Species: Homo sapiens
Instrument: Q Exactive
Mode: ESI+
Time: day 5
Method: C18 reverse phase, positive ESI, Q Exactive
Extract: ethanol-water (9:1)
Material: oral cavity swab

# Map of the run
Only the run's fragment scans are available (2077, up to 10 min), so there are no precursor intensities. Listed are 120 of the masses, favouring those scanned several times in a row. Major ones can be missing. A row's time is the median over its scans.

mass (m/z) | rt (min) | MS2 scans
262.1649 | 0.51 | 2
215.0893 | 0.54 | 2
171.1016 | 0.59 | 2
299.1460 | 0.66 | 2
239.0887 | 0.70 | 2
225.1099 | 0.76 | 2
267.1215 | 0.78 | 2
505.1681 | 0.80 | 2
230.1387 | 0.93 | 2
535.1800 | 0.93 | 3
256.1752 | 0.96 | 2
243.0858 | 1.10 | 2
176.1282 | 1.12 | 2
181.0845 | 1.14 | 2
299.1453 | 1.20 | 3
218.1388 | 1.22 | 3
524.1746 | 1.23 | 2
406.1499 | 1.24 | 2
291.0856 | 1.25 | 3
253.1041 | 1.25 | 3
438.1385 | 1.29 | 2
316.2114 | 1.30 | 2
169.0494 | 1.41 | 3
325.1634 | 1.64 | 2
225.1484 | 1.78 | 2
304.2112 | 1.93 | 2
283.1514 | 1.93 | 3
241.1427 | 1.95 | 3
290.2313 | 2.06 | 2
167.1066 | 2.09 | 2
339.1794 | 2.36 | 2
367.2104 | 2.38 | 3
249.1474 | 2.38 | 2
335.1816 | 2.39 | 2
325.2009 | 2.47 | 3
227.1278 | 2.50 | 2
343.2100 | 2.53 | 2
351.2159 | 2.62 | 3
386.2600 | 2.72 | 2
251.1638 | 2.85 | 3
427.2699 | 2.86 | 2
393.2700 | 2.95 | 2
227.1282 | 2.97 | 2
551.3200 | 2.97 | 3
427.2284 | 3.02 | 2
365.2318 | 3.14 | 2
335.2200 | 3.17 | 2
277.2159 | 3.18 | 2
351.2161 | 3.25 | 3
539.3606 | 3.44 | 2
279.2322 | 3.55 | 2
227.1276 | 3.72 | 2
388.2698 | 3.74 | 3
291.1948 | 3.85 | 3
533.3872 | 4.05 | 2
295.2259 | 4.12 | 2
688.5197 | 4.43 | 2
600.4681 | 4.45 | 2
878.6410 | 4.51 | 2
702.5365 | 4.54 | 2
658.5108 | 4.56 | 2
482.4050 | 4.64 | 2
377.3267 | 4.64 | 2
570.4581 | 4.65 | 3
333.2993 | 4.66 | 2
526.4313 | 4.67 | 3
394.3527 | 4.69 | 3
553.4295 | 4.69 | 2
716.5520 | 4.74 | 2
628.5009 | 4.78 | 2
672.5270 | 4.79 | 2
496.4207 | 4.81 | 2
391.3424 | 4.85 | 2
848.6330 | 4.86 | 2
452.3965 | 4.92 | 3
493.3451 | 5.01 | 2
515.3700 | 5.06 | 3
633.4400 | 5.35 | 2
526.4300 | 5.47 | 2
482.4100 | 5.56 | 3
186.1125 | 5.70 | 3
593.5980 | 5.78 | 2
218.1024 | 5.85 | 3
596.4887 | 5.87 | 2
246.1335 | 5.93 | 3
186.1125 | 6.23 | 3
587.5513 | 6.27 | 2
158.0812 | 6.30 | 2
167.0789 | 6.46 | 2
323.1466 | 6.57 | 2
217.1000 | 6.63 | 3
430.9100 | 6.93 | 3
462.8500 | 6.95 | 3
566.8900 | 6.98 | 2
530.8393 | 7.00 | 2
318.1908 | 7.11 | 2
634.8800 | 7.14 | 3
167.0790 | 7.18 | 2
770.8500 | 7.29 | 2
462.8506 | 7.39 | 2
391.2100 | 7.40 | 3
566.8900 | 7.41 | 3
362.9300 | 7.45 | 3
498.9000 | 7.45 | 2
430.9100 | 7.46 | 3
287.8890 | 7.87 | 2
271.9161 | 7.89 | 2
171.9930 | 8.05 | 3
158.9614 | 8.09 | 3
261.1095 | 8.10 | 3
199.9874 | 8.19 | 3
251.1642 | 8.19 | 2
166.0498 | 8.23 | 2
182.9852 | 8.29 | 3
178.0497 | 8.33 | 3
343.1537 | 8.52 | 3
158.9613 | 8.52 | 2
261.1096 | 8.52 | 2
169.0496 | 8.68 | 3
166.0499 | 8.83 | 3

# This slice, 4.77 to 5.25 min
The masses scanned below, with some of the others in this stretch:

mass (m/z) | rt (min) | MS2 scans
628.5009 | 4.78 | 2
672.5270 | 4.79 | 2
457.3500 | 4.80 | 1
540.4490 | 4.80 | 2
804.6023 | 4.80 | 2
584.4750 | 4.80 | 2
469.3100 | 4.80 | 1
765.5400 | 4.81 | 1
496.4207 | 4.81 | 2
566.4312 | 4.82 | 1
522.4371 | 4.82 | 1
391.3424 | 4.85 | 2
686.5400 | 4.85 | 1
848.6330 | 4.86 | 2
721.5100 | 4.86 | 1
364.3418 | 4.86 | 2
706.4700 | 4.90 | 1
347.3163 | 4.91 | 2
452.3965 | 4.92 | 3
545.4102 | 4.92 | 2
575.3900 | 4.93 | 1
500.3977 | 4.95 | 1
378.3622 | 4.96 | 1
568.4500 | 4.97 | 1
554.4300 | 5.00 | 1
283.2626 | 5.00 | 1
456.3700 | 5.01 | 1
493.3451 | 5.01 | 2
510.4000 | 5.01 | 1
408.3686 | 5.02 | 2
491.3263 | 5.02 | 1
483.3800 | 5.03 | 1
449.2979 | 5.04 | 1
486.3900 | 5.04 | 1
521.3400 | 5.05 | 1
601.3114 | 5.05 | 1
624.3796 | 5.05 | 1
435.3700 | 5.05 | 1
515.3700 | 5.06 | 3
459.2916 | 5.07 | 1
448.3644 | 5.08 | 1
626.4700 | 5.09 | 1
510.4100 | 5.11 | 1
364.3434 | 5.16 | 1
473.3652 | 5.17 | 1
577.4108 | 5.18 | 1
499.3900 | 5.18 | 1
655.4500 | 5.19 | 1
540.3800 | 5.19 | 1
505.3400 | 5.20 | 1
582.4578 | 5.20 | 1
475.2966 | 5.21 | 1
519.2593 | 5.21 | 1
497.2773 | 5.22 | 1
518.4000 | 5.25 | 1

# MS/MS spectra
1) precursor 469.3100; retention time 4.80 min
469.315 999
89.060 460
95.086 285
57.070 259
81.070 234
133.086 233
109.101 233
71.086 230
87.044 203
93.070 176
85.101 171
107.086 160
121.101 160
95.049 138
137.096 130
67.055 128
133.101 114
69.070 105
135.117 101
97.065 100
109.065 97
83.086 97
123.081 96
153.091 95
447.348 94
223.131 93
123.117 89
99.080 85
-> By mass alone: 153.091 C9H13O2+, 137.096 C9H13O+, 135.117 C10H15+, 123.117 C9H15+, 109.101 C8H13+, 109.065 C7H9O+, 107.086 C8H11+, 97.065 C6H9O+, 95.086 C7H11+, 95.049 C6H7O+, 93.070 C7H9+, 89.060 C4H9O2+, 87.044 C4H7O2+, 85.101 C6H13+, 83.086 C6H11+, 81.070 C6H9+, 71.086 C5H11+, 69.070 C5H9+, 67.055 C5H7+, 57.070 C4H9+. Possible markers: 89.060 (polyethylene glycol unit).

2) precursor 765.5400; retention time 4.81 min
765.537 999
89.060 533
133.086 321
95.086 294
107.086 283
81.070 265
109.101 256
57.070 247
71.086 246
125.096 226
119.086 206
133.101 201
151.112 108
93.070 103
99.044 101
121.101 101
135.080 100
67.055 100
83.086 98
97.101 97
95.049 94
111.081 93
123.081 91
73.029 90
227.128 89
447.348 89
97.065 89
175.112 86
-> By mass alone: 119.086 C9H11+, 111.081 C7H11O+, 109.101 C8H13+, 107.086 C8H11+, 99.044 C5H7O2+, 97.101 C7H13+, 97.065 C6H9O+, 95.086 C7H11+, 95.049 C6H7O+, 93.070 C7H9+, 89.060 C4H9O2+, 83.086 C6H11+, 81.070 C6H9+, 73.029 C3H5O2+, 71.086 C5H11+, 67.055 C5H7+, 57.070 C4H9+. Possible markers: 89.060 (polyethylene glycol unit).

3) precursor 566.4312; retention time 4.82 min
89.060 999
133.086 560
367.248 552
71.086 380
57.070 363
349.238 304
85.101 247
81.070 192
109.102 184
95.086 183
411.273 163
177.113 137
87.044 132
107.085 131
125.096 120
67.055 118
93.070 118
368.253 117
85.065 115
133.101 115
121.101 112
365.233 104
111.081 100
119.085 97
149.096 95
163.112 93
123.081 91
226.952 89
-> By mass alone: 163.112 C11H15O+, 119.085 C9H11+, 111.081 C7H11O+, 109.102 C8H13+, 107.085 C8H11+, 95.086 C7H11+, 93.070 C7H9+, 89.060 C4H9O2+, 87.044 C4H7O2+, 85.101 C6H13+, 85.065 C5H9O+, 81.070 C6H9+, 71.086 C5H11+, 67.055 C5H7+, 57.070 C4H9+. Possible markers: 89.060 (polyethylene glycol unit).

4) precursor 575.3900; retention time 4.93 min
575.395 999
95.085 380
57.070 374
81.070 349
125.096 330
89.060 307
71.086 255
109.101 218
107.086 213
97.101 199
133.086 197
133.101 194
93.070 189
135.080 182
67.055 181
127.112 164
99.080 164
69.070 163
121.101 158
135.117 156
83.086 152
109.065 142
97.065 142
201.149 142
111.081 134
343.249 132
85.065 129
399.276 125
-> Formula candidates: C29H55N2O9+ 0.32. By mass alone: 135.117 C10H15+, 127.112 C8H15O+, 111.081 C7H11O+, 109.101 C8H13+, 109.065 C7H9O+, 107.086 C8H11+, 97.101 C7H13+, 97.065 C6H9O+, 95.085 C7H11+, 93.070 C7H9+, 89.060 C4H9O2+, 85.065 C5H9O+, 83.086 C6H11+, 81.070 C6H9+, 71.086 C5H11+, 69.070 C5H9+, 67.055 C5H7+, 57.070 C4H9+. Possible markers: 89.060 (polyethylene glycol unit).

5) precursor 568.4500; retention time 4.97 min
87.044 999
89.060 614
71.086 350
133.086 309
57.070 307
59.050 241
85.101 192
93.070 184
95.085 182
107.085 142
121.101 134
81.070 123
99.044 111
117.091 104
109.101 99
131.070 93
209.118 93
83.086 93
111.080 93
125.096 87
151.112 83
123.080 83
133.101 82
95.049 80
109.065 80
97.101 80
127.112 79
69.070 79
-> Best ion formula, uncertain: C30H63O9+. The selected precursor is its M+1 isotope peak.

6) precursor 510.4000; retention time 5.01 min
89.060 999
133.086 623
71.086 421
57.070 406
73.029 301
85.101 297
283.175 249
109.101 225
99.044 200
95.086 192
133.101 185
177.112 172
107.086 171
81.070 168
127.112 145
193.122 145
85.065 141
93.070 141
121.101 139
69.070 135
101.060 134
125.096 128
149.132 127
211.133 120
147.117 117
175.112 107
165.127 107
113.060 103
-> C26H56NO8+; most likely C26H52O8 as [M+NH4]+. No structure assigned.
Ranked candidates for C26H52O8 [M+NH4]+:
  CCCCCCCCCCCCCC(=O)OCCOCCOCCOCCOCCOCCO: 0.35
  CCCCCCCCCCCCCOCCOCCOCCOCCOCCOCCC(=O)O: 0.06
  something else: 0.59
Peaks:
  283.175 C12H27O7+
  211.133 C12H19O3+
  193.122 C12H17O2+
  177.112 C8H17O4+
  175.112 C12H15O+
  165.127 C11H17O+
  149.132 C11H17+
  147.117 C11H15+
  127.112 C8H15O+
  113.060 C6H9O2+
  109.101 C8H13+
  107.086 C8H11+
  101.060 C5H9O2+
  99.044 C5H7O2+
  95.086 C7H11+
  93.070 C7H9+
  89.060 C4H9O2+
  85.101 C6H13+
  85.065 C5H9O+
  81.070 C6H9+
  73.029 C3H5O2+
  71.086 C5H11+
  69.070 C5H9+
  57.070 C4H9+

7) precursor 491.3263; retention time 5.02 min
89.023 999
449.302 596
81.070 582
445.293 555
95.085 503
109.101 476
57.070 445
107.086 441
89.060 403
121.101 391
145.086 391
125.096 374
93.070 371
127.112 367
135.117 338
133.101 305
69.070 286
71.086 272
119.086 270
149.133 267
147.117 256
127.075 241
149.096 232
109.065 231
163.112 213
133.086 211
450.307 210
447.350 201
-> By mass alone: 149.133 C11H17+, 147.117 C11H15+, 145.086 C7H13O3+, 135.117 C10H15+, 127.075 C7H11O2+, 119.086 C9H11+, 109.101 C8H13+, 107.086 C8H11+, 95.085 C7H11+, 93.070 C7H9+, 89.060 C4H9O2+, 89.023 C3H5O3+, 81.070 C6H9+, 71.086 C5H11+, 69.070 C5H9+, 57.070 C4H9+. Possible markers: 89.060 (polyethylene glycol unit).

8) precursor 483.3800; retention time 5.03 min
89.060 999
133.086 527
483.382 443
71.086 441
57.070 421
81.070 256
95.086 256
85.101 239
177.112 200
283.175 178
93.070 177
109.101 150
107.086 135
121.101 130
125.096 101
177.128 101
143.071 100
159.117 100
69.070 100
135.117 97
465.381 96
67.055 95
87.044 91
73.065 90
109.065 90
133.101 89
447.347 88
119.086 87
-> By mass alone: 159.117 C12H15+, 143.071 C7H11O3+, 135.117 C10H15+, 119.086 C9H11+, 109.101 C8H13+, 109.065 C7H9O+, 107.086 C8H11+, 95.086 C7H11+, 93.070 C7H9+, 89.060 C4H9O2+, 87.044 C4H7O2+, 85.101 C6H13+, 81.070 C6H9+, 73.065 C4H9O+, 71.086 C5H11+, 69.070 C5H9+, 67.055 C5H7+, 57.070 C4H9+. Possible markers: 89.060 (polyethylene glycol unit).

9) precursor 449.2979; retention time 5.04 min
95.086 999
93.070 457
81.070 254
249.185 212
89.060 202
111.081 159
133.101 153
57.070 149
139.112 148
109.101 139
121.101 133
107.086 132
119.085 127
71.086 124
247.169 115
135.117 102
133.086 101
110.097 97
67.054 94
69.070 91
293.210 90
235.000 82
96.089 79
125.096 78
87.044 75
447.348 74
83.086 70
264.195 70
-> By mass alone: 135.117 C10H15+, 119.085 C9H11+, 111.081 C7H11O+, 110.097 C7H12N+, 109.101 C8H13+, 107.086 C8H11+, 95.086 C7H11+, 93.070 C7H9+, 89.060 C4H9O2+, 87.044 C4H7O2+, 83.086 C6H11+, 81.070 C6H9+, 71.086 C5H11+, 69.070 C5H9+, 67.054 C5H7+, 57.070 C4H9+. Possible markers: 89.060 (polyethylene glycol unit).

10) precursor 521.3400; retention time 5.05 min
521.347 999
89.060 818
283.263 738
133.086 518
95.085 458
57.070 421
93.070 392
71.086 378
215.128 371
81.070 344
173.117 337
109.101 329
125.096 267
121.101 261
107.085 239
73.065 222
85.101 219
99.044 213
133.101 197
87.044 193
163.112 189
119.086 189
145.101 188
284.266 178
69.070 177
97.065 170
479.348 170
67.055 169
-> By mass alone: 163.112 C11H15O+, 145.101 C11H13+, 119.086 C9H11+, 109.101 C8H13+, 107.085 C8H11+, 99.044 C5H7O2+, 97.065 C6H9O+, 95.085 C7H11+, 93.070 C7H9+, 89.060 C4H9O2+, 87.044 C4H7O2+, 85.101 C6H13+, 81.070 C6H9+, 73.065 C4H9O+, 71.086 C5H11+, 69.070 C5H9+, 67.055 C5H7+, 57.070 C4H9+. Possible markers: 89.060 (polyethylene glycol unit).

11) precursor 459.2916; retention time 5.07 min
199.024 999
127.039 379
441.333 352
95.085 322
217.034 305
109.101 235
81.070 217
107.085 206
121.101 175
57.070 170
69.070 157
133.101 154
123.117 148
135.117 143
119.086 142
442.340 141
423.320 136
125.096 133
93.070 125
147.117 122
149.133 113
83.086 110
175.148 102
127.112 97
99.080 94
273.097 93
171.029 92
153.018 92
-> C24H43O8+; most likely C24H42O8 as [M+H]+. No structure assigned. Likely class: Carboxylic acids and derivatives.
Ranked candidates for C24H42O8 [M+H]+:
  tetrabutyl butane-1,2,3,4-tetracarboxylate, CCCCOC(=O)CC(C(=O)OCCCC)C(CC(=O)OCCCC)C(=O)OCCCC: 0.05
  tetrakis(2-methylpropyl) butane-1,2,3,4-tetracarboxylate, CC(C)COC(=O)CC(C(=O)OCC(C)C)C(CC(=O)OCC(C)C)C(=O)OCC(C)C: 0.05
  something else: 0.90
Peaks:
  273.097 C12H17O7+
  217.034 C8H9O7+
  199.024 C8H7O6+
  175.148 C13H19+
  171.029 C7H7O5+
  153.018 C7H5O4+
  149.133 C11H17+
  147.117 C11H15+
  135.117 C10H15+
  127.112 C8H15O+
  127.039 C6H7O3+
  123.117 C9H15+
  119.086 C9H11+
  109.101 C8H13+
  107.085 C8H11+
  99.080 C6H11O+
  95.085 C7H11+
  93.070 C7H9+
  83.086 C6H11+
  81.070 C6H9+
  69.070 C5H9+
  57.070 C4H9+

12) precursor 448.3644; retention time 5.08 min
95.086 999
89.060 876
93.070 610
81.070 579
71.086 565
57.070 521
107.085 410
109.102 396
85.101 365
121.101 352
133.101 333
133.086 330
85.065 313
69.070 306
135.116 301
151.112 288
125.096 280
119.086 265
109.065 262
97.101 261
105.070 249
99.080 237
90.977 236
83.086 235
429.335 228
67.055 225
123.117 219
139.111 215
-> Best ion formula, uncertain: C24H50NO6+. Another ion of the same compound would help confirm this.
Peaks:
  151.112 C10H15O+
  139.111 C9H15O+
  135.116 C10H15+
  123.117 C9H15+
  119.086 C9H11+
  109.102 C8H13+
  109.065 C7H9O+
  107.085 C8H11+
  105.070 C8H9+
  99.080 C6H11O+
  97.101 C7H13+
  95.086 C7H11+
  93.070 C7H9+
  85.101 C6H13+
  85.065 C5H9O+
  83.086 C6H11+
  81.070 C6H9+
  71.086 C5H11+
  69.070 C5H9+
  67.055 C5H7+
  57.070 C4H9+

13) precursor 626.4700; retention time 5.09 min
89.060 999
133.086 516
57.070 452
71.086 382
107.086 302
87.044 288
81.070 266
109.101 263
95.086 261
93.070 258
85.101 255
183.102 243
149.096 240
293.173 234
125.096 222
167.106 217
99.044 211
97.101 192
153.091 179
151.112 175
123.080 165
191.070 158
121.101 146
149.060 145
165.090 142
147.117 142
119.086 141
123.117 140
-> By mass alone: 147.117 C11H15+, 123.117 C9H15+, 119.086 C9H11+, 109.101 C8H13+, 107.086 C8H11+, 99.044 C5H7O2+, 97.101 C7H13+, 95.086 C7H11+, 93.070 C7H9+, 89.060 C4H9O2+, 87.044 C4H7O2+, 85.101 C6H13+, 81.070 C6H9+, 71.086 C5H11+, 57.070 C4H9+. Possible markers: 89.060 (polyethylene glycol unit).

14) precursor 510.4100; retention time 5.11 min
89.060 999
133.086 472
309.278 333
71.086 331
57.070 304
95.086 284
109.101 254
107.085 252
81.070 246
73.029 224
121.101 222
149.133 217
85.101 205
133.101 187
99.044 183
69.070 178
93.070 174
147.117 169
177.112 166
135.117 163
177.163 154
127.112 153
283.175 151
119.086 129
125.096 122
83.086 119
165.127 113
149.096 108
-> By mass alone: 149.133 C11H17+, 147.117 C11H15+, 135.117 C10H15+, 127.112 C8H15O+, 119.086 C9H11+, 109.101 C8H13+, 107.085 C8H11+, 95.086 C7H11+, 93.070 C7H9+, 89.060 C4H9O2+, 85.101 C6H13+, 83.086 C6H11+, 81.070 C6H9+, 73.029 C3H5O2+, 71.086 C5H11+, 69.070 C5H9+, 57.070 C4H9+. Possible markers: 89.060 (polyethylene glycol unit).

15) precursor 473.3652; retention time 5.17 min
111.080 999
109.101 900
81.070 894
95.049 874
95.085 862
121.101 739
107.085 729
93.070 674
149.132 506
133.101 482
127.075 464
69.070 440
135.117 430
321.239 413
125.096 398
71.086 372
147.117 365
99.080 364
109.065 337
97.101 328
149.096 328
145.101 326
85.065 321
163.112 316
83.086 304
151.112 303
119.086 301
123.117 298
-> Best ion formula, uncertain: C30H49O4+. Another ion of the same compound would help confirm this.
Peaks:
  163.112 C11H15O+
  151.112 C10H15O+
  149.132 C11H17+
  147.117 C11H15+
  145.101 C11H13+
  135.117 C10H15+
  127.075 C7H11O2+
  123.117 C9H15+
  119.086 C9H11+
  111.080 C7H11O+
  109.101 C8H13+
  109.065 C7H9O+
  107.085 C8H11+
  99.080 C6H11O+
  97.101 C7H13+
  95.085 C7H11+
  95.049 C6H7O+
  93.070 C7H9+
  85.065 C5H9O+
  83.086 C6H11+
  81.070 C6H9+
  71.086 C5H11+
  69.070 C5H9+

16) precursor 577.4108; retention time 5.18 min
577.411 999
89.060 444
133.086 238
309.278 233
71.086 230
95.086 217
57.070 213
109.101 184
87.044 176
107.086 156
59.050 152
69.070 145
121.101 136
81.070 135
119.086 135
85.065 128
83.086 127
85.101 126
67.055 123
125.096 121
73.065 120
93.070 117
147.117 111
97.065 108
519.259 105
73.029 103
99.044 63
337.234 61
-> Formula candidates: C34H57O7+ 0.62. If right, neutral C34H56O7, [M+H]+. If C34H57O7+: assigned product ions: 309.278 C20H37O2+, 147.117 C11H15+, 119.086 C9H11+, 109.101 C8H13+, 107.086 C8H11+, 99.044 C5H7O2+, 97.065 C6H9O+, 95.086 C7H11+, 93.070 C7H9+, 87.044 C4H7O2+, 85.101 C6H13+, 85.065 C5H9O+, 83.086 C6H11+, 81.070 C6H9+, 73.065 C4H9O+, 73.029 C3H5O2+, 71.086 C5H11+, 69.070 C5H9+, 67.055 C5H7+, 59.050 C3H7O+, 57.070 C4H9+.

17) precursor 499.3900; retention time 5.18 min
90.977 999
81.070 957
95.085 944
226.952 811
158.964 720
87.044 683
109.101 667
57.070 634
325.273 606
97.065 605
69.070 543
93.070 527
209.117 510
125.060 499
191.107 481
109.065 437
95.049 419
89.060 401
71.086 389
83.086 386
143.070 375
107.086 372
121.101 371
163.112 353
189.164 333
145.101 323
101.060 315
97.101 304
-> By mass alone: 163.112 C11H15O+, 145.101 C11H13+, 143.070 C7H11O3+, 125.060 C7H9O2+, 109.101 C8H13+, 109.065 C7H9O+, 107.086 C8H11+, 97.101 C7H13+, 95.085 C7H11+, 95.049 C6H7O+, 93.070 C7H9+, 89.060 C4H9O2+, 87.044 C4H7O2+, 83.086 C6H11+, 81.070 C6H9+, 71.086 C5H11+, 69.070 C5H9+, 57.070 C4H9+. Possible markers: 89.060 (polyethylene glycol unit).

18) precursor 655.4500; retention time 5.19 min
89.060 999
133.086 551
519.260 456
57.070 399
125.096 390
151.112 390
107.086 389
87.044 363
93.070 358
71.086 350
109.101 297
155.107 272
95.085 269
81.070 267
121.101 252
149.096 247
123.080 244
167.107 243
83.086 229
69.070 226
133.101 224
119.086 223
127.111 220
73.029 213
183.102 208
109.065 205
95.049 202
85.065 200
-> By mass alone: 155.107 C9H15O2+, 151.112 C10H15O+, 119.086 C9H11+, 109.101 C8H13+, 109.065 C7H9O+, 107.086 C8H11+, 95.085 C7H11+, 93.070 C7H9+, 89.060 C4H9O2+, 87.044 C4H7O2+, 85.065 C5H9O+, 83.086 C6H11+, 81.070 C6H9+, 73.029 C3H5O2+, 71.086 C5H11+, 69.070 C5H9+, 57.070 C4H9+. Possible markers: 89.060 (polyethylene glycol unit).

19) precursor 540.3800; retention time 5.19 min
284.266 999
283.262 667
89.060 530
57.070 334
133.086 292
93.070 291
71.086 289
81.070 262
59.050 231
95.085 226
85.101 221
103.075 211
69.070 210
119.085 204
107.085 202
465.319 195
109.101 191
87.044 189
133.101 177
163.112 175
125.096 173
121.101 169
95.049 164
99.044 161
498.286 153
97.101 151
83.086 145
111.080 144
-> By mass alone: 119.085 C9H11+, 109.101 C8H13+, 107.085 C8H11+, 103.075 C5H11O2+, 99.044 C5H7O2+, 97.101 C7H13+, 95.085 C7H11+, 93.070 C7H9+, 89.060 C4H9O2+, 87.044 C4H7O2+, 85.101 C6H13+, 83.086 C6H11+, 81.070 C6H9+, 71.086 C5H11+, 69.070 C5H9+, 59.050 C3H7O+, 57.070 C4H9+. Possible markers: 89.060 (polyethylene glycol unit).

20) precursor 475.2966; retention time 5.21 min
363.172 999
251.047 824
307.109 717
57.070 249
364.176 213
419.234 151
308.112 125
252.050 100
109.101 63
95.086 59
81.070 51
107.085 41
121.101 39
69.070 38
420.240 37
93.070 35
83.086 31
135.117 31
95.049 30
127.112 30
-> Tentatively bis(2,4-ditert-butylphenyl) hydrogen phosphate, CC(C)(C)c1ccc(OP(=O)(O)Oc2ccc(C(C)(C)C)cc2C(C)(C)C)c(C(C)(C)C)c1 (C28H43O4P, [M+H]+).
Ranked candidates for C28H43O4P [M+H]+:
  bis(2,4-ditert-butylphenyl) hydrogen phosphate, CC(C)(C)c1ccc(OP(=O)(O)Oc2ccc(C(C)(C)C)cc2C(C)(C)C)c(C(C)(C)C)c1: 0.55
  something else: 0.45
Peaks:
  419.234 C24H36O4P+ (C4H8 lost)
  363.172 C20H28O4P+
  307.109 C16H20O4P+
  251.047 C12H12O4P+
  109.101 C8H13+
  107.085 C8H11+
  95.086 C7H11+
  81.070 C6H9+
  57.070 C4H9+

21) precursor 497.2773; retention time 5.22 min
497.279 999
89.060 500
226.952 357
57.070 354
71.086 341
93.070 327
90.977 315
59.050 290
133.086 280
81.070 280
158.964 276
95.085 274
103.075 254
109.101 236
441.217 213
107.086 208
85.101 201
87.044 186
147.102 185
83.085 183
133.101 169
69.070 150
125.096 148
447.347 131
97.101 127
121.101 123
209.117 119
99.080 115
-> Appears at about the same time as scan 20, and together they fit one molecule, C28H43O4P, as [M+H]+ there and [M+Na]+ here. The ion is then C28H43NaO4P+.
Peaks:
  497.279 C28H43NaO4P+ precursor
  441.217 C24H35NaO4P+ (C4H8 lost)
  109.101 C8H13+
  107.086 C8H11+
  99.080 C6H11O+
  97.101 C7H13+
  95.085 C7H11+
  93.070 C7H9+
  85.101 C6H13+
  83.085 C6H11+
  81.070 C6H9+
  71.086 C5H11+
  69.070 C5H9+
  59.050 C3H7O+
  57.070 C4H9+

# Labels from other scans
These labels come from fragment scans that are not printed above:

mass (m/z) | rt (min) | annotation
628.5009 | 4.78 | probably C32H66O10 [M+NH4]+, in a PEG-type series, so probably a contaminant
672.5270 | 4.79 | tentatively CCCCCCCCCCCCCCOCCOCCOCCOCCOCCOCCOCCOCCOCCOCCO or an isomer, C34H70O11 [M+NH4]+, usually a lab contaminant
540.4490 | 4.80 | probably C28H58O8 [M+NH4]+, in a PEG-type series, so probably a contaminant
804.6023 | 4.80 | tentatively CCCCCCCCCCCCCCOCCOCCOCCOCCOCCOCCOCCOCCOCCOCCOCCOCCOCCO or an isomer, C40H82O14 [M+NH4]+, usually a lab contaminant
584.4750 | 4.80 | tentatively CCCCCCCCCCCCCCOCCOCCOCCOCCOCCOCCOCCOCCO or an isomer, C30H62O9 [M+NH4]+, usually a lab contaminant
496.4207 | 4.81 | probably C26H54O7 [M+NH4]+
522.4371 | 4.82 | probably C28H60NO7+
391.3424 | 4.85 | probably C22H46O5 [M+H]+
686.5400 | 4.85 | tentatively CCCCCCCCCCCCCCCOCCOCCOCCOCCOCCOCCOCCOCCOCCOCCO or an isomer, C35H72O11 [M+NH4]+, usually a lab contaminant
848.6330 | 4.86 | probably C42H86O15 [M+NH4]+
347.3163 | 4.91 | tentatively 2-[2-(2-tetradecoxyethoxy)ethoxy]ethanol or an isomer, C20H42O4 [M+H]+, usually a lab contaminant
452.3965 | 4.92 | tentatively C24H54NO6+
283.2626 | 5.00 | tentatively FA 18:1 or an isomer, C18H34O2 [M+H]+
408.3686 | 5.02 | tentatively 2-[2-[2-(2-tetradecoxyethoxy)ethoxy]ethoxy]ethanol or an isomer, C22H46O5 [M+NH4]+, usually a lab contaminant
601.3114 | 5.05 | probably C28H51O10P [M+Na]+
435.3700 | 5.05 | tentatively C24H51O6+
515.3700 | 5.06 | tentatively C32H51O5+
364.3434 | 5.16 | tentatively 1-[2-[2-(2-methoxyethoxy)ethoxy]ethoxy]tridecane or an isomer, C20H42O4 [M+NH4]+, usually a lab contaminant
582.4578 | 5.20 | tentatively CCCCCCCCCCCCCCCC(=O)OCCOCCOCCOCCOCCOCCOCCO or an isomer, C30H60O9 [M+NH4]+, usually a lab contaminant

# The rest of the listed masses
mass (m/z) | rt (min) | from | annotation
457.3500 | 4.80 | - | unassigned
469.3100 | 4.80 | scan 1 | unassigned
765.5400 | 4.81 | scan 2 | unassigned
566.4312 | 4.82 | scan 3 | unassigned
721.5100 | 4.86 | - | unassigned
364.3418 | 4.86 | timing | probably [M+NH4]+ of the molecule that gives 347.3163 (tentatively 2-[2-(2-tetradecoxyethoxy)ethoxy]ethanol or an isomer), usually a lab contaminant
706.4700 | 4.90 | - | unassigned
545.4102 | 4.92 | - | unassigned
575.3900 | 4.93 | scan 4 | unassigned
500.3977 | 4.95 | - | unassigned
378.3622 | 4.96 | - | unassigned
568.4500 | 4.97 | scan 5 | perhaps an isotope peak of C30H63O9+
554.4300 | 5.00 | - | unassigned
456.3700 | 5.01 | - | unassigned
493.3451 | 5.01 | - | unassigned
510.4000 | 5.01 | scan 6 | probably C26H52O8 [M+NH4]+
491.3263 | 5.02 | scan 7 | unassigned
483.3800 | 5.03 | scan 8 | unassigned
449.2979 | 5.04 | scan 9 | unassigned
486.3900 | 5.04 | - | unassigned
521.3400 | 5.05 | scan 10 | unassigned
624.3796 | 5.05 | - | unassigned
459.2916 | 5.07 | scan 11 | probably C24H42O8 [M+H]+
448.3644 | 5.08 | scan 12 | tentatively C24H50NO6+
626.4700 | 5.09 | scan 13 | unassigned
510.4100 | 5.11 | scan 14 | unassigned
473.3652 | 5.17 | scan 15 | tentatively C30H49O4+
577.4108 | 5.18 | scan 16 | unassigned
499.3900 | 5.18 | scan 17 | unassigned
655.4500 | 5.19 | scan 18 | unassigned
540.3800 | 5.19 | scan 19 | unassigned
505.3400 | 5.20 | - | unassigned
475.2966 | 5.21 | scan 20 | tentatively bis(2,4-ditert-butylphenyl) hydrogen phosphate, C28H43O4P [M+H]+, usually a lab contaminant
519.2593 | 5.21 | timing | probably [M+2Na-H]+ of the molecule that gives 475.2966 (C28H43O4P), usually a lab contaminant
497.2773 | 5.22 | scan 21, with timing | probably [M+Na]+ of the molecule that gives 475.2966 (C28H43O4P), usually a lab contaminant
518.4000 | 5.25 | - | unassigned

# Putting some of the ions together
- At 4.91 min, 2 masses probably come from one molecule, tentatively 2-[2-(2-tetradecoxyethoxy)ethoxy]ethanol or an isomer (C20H42O4), usually a lab contaminant: 347.3163 [M+H]+ and 364.3418 [M+NH4]+.
- At 5.21 min, 3 masses probably come from one molecule, tentatively bis(2,4-ditert-butylphenyl) hydrogen phosphate (C28H43O4P), usually a lab contaminant: 475.2966 [M+H]+, 497.2773 [M+Na]+ and 519.2593 [M+2Na-H]+.